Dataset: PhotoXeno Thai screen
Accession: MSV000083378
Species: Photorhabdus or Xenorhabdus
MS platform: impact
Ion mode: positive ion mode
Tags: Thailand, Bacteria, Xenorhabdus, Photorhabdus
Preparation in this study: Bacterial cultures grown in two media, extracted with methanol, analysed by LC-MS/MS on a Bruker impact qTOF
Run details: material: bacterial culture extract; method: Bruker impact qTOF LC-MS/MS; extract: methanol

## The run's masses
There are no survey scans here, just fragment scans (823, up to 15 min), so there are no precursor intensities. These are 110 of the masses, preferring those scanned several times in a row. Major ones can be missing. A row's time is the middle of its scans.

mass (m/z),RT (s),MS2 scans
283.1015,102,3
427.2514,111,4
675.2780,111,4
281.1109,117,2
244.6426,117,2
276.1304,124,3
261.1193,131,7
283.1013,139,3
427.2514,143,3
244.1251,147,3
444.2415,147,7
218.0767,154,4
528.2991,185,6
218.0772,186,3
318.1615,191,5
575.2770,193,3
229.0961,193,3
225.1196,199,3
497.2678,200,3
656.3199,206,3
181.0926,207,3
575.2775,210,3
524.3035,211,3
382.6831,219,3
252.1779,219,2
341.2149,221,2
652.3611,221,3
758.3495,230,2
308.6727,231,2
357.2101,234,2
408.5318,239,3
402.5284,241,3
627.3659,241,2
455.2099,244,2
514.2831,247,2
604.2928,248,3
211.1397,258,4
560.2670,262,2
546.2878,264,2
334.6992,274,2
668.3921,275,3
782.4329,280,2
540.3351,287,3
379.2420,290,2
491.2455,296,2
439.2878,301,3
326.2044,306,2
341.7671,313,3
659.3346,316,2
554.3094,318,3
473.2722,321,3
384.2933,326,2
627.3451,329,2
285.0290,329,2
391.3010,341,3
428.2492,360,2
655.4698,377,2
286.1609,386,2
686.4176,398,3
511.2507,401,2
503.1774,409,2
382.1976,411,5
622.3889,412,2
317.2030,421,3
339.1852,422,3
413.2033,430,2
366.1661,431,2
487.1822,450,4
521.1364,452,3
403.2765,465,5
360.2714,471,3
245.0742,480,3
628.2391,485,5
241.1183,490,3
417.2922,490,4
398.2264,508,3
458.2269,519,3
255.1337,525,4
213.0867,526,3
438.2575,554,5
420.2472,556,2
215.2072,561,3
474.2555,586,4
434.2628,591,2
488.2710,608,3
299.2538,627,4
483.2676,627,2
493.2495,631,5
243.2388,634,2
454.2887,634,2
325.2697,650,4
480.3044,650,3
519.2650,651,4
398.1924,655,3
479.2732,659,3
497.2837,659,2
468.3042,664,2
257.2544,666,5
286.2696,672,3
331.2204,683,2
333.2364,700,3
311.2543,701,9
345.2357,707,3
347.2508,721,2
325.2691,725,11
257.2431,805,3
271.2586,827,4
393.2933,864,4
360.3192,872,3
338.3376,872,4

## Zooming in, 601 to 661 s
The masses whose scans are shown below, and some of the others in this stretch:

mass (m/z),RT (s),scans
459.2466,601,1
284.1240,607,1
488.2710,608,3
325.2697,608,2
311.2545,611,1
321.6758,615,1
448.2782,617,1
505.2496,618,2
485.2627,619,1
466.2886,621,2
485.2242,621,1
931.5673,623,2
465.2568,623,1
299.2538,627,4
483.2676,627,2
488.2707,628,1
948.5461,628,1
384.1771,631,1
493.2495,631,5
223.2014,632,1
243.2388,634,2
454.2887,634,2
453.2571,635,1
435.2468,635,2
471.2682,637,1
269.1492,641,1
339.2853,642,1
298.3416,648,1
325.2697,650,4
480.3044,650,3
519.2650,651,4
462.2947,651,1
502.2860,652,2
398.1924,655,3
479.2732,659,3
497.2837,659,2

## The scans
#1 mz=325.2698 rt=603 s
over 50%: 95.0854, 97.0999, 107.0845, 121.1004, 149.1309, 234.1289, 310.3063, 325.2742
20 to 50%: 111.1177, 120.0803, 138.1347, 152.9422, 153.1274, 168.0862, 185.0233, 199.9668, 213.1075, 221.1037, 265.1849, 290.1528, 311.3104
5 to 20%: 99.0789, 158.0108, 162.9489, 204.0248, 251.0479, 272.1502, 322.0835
Low-mass fragments fit 111.1177 C8H15+, 97.0999 C7H13+, 95.0854 C7H11+. Ranked ion formulas (unconfirmed): C20H37O3+ 0.38.

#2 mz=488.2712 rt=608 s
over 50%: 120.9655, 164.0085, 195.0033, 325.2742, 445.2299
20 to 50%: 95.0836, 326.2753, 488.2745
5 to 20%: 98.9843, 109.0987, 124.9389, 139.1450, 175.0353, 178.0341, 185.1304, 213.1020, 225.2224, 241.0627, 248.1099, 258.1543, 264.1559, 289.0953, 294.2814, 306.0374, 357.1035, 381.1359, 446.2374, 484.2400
Likely the lipid LPE 17:1 (C22H44NO7P, [M+Na]+). Confidence 0.75.
Fragment ions: 488.2745 C22H44NNaO7P+ (precursor); 445.2299 C20H39NaO7P+ loss of C2H5N; 325.2742 C20H37O3+; 225.2224 C15H29O+

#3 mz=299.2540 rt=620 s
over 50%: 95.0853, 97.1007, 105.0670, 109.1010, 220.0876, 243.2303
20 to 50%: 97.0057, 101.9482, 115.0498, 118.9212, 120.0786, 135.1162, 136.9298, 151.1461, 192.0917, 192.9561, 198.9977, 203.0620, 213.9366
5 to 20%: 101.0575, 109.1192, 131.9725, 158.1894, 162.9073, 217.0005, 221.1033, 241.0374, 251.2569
Low-mass fragments fit 158.1894 C10H24N+, 109.1010 C8H13+, 97.1007 C7H13+. Ranked ion formulas (unconfirmed): C18H35O3+ 0.11.

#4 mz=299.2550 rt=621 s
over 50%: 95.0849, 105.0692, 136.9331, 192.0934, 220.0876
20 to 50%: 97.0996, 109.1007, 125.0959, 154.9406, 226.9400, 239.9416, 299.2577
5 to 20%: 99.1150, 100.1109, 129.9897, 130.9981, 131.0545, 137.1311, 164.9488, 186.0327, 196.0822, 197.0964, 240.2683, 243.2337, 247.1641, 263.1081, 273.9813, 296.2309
Low-mass fragments fit 99.1150 C7H15+, 97.0996 C7H13+.

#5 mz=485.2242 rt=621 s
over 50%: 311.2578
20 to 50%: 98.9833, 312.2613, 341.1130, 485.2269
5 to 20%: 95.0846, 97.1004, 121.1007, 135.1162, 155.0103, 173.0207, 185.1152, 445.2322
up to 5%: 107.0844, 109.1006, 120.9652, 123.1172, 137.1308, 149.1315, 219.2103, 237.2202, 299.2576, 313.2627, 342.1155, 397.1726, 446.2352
Likely formula C22H39O8P ([M+Na]+, ion C22H39NaO8P+). Confidence 0.88. Class: Organic phosphoric acids and derivatives. This scan alone may not settle the call.
Chance of each structure for C22H39O8P [M+Na]+: CCCCOCCOCCOP(=O)(OCCOCCOCCCC)Oc1ccccc1 (in silico): 0.19; something else: 0.81
Fragment ions: 485.2269 C22H39NaO8P+ (precursor); 341.1130 C14H23NaO6P+; 311.2578 C19H35O3+; 135.1162 C10H15+; 121.1007 C9H13+; 97.1004 C7H13+; 95.0846 C7H11+

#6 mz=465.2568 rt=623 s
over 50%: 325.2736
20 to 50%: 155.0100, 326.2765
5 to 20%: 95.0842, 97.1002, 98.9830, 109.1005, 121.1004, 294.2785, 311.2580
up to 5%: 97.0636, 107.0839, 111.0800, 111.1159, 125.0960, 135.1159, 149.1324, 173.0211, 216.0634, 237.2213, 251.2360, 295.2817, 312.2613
Best ion formula, uncertain: C22H42O8P+. Confidence 0.61.
Fragment ions: 325.2736 C20H37O3+; 311.2580 C19H35O3+; 135.1159 C10H15+; 121.1004 C9H13+; 109.1005 C8H13+; 98.9830 H4O4P+; 97.1002 C7H13+; 95.0842 C7H11+

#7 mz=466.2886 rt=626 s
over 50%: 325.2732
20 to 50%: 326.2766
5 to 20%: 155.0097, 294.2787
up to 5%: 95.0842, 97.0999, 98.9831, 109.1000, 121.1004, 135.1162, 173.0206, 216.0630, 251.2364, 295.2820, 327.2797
Lipid: LPE 17:1 (C22H44NO7P, [M+H]+). The chain is known only by its carbons and double bonds.
Fragment ions: 325.2732 C20H37O3+; 294.2787 C19H36NO+; 155.0097 C3H8O5P+

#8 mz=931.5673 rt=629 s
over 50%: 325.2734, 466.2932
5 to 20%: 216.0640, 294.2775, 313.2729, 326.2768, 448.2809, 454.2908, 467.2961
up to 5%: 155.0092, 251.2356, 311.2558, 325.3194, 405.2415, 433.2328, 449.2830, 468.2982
Elutes with scan 7, and together they fit one molecule, C22H44NO7P, as [M+H]+ there and [2M+H]+ here. So this ion is probably C44H89N2O14P2+.
Fragment ions: 294.2775 C19H36NO+

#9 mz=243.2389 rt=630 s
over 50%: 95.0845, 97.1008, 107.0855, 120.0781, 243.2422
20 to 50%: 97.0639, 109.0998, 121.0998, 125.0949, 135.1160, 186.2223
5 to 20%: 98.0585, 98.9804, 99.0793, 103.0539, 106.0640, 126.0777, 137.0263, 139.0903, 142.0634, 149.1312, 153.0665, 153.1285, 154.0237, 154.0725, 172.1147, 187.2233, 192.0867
Ranked ion formulas (unconfirmed): C14H31N2O+ 0.09.

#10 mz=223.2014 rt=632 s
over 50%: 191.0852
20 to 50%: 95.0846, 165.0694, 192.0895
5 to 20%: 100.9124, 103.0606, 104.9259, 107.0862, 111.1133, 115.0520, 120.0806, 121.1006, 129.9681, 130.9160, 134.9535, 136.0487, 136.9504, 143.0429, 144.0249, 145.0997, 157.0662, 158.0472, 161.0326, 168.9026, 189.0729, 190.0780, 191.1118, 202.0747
Unassigned.

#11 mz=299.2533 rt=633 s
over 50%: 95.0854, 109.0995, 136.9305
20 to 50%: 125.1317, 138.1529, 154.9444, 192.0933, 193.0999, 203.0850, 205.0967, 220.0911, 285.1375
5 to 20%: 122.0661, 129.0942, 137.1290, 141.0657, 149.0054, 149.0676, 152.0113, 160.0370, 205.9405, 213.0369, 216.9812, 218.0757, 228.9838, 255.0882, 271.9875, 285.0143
Best ion formula, uncertain: C18H35O3+. This spectrum alone may not be enough to confirm it.

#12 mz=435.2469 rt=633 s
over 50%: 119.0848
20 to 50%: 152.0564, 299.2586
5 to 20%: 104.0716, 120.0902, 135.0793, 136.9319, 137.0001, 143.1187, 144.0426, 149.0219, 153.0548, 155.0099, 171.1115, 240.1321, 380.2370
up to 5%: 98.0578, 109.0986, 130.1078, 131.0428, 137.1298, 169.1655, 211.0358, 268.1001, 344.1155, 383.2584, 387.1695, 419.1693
Low-mass fragments fit 143.1187 C7H15N2O+, 104.0716 C4H10NO2+.

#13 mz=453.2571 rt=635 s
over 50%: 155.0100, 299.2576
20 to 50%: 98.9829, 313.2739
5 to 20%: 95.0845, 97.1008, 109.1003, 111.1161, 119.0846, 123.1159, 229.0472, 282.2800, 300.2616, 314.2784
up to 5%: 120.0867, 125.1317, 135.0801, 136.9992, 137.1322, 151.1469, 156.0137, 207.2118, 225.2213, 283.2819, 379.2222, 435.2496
Likely formula C21H41O8P ([M+H]+, ion C21H42O8P+). Confidence 0.73. Class: Glycerophospholipids. This scan alone may not settle the call.
Fragment ions: 313.2739 C19H37O3+; 299.2576 C18H35O3+; 151.1469 C11H19+; 135.0801 C9H11O+; 123.1159 C9H15+; 119.0846 C9H11+; 111.1161 C8H15+; 109.1003 C8H13+; 98.9829 H4O4P+; 97.1008 C7H13+; 95.0845 C7H11+

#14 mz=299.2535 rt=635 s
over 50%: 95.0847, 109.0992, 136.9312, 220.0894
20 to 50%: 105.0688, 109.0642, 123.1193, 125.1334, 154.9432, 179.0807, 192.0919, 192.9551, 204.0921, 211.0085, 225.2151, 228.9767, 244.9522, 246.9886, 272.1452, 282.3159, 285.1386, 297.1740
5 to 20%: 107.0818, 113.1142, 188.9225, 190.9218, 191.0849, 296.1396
Low-mass fragments fit 125.1334 C9H17+.

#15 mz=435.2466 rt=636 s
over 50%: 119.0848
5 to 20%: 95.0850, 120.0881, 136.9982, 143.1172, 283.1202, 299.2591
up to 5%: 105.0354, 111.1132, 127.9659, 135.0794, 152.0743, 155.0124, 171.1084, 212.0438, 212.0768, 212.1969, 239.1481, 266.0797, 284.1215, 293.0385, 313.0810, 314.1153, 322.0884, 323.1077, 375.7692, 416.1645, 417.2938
Elutes with scan 13, and together they fit one molecule, C21H41O8P, as [M+H]+ there and [M+H-H2O]+ here. So this ion is probably C21H40O7P+.
Fragment ions: 299.2591 C18H35O3+; 136.9982 C3H6O4P+; 119.0848 C9H11+; 95.0850 C7H11+

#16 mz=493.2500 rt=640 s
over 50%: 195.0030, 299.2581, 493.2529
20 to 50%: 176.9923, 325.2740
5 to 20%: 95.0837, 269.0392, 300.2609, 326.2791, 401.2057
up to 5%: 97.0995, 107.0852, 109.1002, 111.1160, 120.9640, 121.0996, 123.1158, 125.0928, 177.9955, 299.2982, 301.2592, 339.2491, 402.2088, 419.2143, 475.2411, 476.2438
Likely the lipid LPG 15:0 (C21H43O9P, [M+Na]+). Confidence 0.89.
Fragment ions: 493.2529 C21H43NaO9P+ (precursor); 475.2411 C21H41NaO8P+ loss of H2O; 325.2740 C20H37O3+; 299.2581 C18H35O3+; 123.1158 C9H15+; 97.0995 C7H13+

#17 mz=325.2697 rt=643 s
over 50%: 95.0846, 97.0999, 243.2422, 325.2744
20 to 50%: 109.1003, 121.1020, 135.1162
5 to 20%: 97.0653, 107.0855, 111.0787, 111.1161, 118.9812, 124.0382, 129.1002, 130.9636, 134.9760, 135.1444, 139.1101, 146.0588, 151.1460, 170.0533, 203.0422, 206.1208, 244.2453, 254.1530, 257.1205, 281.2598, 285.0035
Low-mass fragments fit 121.1020 C9H13+, 111.1161 C8H15+, 107.0855 C8H11+, 97.0999 C7H13+.

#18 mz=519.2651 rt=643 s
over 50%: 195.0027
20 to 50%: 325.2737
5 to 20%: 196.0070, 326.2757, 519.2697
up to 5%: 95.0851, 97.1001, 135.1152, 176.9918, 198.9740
Tentatively the lipid LPG 17:1 (C23H45O9P, [M+Na]+). Confidence 0.57.
Fragment ions: 519.2697 C23H45NaO9P+ (precursor); 325.2737 C20H37O3+

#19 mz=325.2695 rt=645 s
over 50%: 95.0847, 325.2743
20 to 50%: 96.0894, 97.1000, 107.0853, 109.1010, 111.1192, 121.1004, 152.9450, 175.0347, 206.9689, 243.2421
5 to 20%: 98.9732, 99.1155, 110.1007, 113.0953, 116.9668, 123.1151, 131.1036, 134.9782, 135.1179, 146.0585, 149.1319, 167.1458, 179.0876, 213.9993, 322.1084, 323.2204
Low-mass fragments fit 135.1179 C10H15+, 99.1155 C7H15+, 97.1000 C7H13+.

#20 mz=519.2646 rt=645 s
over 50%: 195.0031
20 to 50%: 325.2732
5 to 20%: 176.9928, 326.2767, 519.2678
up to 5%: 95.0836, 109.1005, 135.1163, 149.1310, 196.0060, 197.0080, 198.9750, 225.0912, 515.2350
Tentatively the lipid LPG 17:1 (C23H45O9P, [M+Na]+). Confidence 0.56.

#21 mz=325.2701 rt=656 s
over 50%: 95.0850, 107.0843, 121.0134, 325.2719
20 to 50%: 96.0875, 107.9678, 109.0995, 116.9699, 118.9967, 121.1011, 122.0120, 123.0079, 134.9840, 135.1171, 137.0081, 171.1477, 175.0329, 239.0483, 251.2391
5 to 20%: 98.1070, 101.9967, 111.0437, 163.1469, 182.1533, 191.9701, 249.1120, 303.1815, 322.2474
Best ion formula, uncertain: C20H37O3+. May be an in-source fragment. Much of the strong signal is not assigned to this ion.

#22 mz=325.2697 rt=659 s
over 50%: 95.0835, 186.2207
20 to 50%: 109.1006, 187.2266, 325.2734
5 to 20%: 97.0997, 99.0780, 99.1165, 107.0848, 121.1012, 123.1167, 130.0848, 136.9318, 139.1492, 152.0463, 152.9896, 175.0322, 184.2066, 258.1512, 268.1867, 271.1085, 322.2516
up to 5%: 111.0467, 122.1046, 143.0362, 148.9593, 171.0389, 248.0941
Low-mass fragments fit 139.1492 C10H19+, 123.1167 C9H15+, 121.1012 C9H13+, 99.1165 C7H15+, 97.0997 C7H13+.

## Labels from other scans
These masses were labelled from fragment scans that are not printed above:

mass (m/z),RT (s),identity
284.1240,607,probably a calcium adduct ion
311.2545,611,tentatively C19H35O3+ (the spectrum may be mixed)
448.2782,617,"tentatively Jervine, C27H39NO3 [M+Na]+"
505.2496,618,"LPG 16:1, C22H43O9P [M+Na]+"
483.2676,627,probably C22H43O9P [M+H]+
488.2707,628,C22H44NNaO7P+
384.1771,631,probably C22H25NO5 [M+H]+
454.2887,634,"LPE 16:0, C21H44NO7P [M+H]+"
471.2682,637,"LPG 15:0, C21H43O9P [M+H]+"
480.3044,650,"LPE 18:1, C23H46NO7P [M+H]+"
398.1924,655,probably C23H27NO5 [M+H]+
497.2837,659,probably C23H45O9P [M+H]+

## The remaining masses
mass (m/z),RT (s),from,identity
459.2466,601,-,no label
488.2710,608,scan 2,"likely LPE 17:1, C22H44NO7P [M+Na]+, often an added standard"
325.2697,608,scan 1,no label
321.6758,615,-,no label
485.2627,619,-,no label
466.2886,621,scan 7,"LPE 17:1, C22H44NO7P [M+H]+"
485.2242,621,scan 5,probably C22H39O8P [M+Na]+
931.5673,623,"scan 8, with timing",probably [2M+H]+ of the molecule that gives 466.2886 (LPE 17:1)
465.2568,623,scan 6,tentatively C22H42O8P+
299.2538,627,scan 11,tentatively C18H35O3+
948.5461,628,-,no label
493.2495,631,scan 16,"likely LPG 15:0, C21H43O9P [M+Na]+"
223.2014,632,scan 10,no label
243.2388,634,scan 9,no label
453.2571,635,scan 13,probably C21H41O8P [M+H]+
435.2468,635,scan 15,tentatively C21H40O7P+
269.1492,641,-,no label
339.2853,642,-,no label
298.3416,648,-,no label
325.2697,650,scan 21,tentatively C20H37O3+ (the spectrum may be mixed)
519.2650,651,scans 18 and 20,"tentatively LPG 17:1, C23H45O9P [M+Na]+"
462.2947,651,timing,probably [M+H-H2O]+ of the molecule that gives 480.3044 (LPE 18:1)
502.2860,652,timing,probably [M+Na]+ of the molecule that gives 480.3044 (LPE 18:1)
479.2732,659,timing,probably [M+H-H2O]+ of the molecule that gives 497.2837 (C23H45O9P)

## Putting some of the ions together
- At 621 s, 2 masses probably come from one molecule, LPE 17:1 (C22H44NO7P): 466.2886 [M+H]+ and 931.5673 [2M+H]+.
- At 650 s, 3 masses probably come from one molecule, LPE 18:1 (C23H46NO7P): 480.3044 [M+H]+, 502.2860 [M+Na]+ and 462.2947 [M+H-H2O]+.
- At 659 s, 2 masses probably come from one molecule, C23H45O9P: 497.2837 [M+H]+ and 479.2732 [M+H-H2O]+.